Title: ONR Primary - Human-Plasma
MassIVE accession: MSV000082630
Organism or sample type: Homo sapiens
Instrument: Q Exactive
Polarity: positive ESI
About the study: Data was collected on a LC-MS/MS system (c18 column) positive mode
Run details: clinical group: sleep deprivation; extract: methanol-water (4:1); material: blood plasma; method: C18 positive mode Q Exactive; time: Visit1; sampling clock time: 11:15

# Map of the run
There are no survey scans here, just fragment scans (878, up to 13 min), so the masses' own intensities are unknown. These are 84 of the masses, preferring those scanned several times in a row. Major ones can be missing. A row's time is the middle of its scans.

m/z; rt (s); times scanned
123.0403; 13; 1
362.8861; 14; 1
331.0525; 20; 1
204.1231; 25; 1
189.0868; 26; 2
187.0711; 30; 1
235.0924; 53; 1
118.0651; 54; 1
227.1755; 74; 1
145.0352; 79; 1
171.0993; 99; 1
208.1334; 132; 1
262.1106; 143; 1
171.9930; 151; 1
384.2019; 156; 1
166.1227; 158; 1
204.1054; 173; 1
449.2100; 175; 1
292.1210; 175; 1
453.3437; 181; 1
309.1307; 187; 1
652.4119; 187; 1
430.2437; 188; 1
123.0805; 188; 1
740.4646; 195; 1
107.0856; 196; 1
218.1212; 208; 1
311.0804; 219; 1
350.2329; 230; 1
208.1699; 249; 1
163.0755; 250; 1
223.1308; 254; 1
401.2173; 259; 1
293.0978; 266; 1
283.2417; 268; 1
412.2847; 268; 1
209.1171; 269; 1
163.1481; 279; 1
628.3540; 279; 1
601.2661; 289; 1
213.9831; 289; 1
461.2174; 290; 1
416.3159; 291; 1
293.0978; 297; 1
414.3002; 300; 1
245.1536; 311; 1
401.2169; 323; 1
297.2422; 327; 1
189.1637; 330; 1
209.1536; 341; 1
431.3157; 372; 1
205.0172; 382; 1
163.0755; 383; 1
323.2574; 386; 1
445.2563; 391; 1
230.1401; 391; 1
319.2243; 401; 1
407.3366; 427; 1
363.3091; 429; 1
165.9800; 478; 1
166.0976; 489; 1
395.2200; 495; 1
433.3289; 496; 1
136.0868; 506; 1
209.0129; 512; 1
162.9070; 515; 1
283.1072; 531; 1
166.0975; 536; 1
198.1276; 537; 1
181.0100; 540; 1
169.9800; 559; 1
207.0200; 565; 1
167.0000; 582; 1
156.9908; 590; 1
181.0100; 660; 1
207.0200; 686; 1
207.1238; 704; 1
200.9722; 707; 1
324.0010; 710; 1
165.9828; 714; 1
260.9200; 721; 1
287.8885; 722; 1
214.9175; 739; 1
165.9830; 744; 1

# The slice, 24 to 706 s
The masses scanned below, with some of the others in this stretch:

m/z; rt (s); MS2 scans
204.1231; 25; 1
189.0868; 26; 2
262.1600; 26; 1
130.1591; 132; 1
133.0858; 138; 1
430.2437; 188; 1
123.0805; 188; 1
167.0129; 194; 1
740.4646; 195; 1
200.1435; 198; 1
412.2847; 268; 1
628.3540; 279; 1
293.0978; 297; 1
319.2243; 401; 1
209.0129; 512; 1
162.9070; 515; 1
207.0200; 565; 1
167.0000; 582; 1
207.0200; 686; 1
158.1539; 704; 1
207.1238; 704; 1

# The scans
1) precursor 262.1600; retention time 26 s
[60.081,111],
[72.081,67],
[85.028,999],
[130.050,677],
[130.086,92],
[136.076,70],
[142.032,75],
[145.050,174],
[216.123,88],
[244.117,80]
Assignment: Fragments with one fitting formula: 130.086 C6H12NO2+, 85.028 C4H5O2+, 72.081 C4H10N+, 60.081 C3H10N+.

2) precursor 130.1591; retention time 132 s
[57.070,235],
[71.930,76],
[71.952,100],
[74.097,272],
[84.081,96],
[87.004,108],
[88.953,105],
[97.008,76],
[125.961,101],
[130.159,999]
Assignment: Composition C8H20N+; not identified further.

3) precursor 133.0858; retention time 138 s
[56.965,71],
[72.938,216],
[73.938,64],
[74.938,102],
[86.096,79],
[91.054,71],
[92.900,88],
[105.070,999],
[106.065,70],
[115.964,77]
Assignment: Composition C6H13O3+; not identified further. Possibly formed in the source. Much of the strong signal is not assigned to this ion.

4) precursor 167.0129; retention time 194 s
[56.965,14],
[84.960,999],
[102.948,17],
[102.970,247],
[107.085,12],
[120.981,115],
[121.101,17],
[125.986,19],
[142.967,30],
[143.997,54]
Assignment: Likely inorganic or metal-containing ion.

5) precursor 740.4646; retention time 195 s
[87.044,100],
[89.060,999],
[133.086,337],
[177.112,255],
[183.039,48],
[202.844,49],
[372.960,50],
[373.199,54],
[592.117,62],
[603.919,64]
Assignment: [M+NH4]+ of C32H66O17, probably HO-PEG16-OH, OCCOCCOCCOCCOCCOCCOCCOCCOCCOCCOCCOCCOCCOCCOCCOCCO. Likely class: Organooxygen compounds.
Possible structures for C32H66O17 [M+NH4]+ (probability):
  81% HO-PEG16-OH, OCCOCCOCCOCCOCCOCCOCCOCCOCCOCCOCCOCCOCCOCCOCCOCCO
  19% other
Peak formulas, by exact mass:
  87.044 = C4H7O2+
  89.060 = C4H9O2+ from *CCOCCO
  133.086 = C6H13O3+ from *CCOCCOCCO
  177.112 = C8H17O4+ from *CCOCCOCCOCCO

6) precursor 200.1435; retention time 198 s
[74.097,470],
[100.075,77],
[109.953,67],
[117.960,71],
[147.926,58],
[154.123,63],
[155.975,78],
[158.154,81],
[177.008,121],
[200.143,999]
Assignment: Tentative composition C14H18N+.

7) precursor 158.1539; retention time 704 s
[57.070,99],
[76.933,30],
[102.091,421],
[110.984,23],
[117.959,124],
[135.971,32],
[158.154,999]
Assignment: Likely formula C9H19NO ([M+H]+, ion C9H20NO+).
Peak formulas, by exact mass:
  57.070 = C4H9+ (loss of C5H11NO)
  102.091 = C5H12NO+ (loss of C4H8)
  158.154 = C9H20NO+ precursor

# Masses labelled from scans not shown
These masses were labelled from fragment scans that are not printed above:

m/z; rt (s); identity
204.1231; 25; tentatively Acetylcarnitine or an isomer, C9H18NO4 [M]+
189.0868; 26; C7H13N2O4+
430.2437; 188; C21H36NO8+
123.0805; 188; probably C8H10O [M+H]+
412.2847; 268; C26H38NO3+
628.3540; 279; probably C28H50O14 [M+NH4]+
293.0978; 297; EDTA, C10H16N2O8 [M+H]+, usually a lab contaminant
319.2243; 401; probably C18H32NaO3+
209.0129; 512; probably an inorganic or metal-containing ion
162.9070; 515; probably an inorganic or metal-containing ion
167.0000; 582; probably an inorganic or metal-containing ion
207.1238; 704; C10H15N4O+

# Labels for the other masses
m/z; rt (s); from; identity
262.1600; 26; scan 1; not assigned
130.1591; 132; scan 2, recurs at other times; probably C8H20N+ (perhaps background, or a peak's tail)
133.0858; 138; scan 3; probably C6H13O3+ (the spectrum may be mixed)
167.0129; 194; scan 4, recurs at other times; probably an inorganic or metal-containing ion (perhaps background, or a peak's tail)
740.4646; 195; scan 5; likely HO-PEG16-OH, C32H66O17 [M+NH4]+, usually a lab contaminant
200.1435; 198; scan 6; tentatively C14H18N+
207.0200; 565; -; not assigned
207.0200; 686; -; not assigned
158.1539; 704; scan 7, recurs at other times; probably C9H19NO [M+H]+ (perhaps background, or a peak's tail)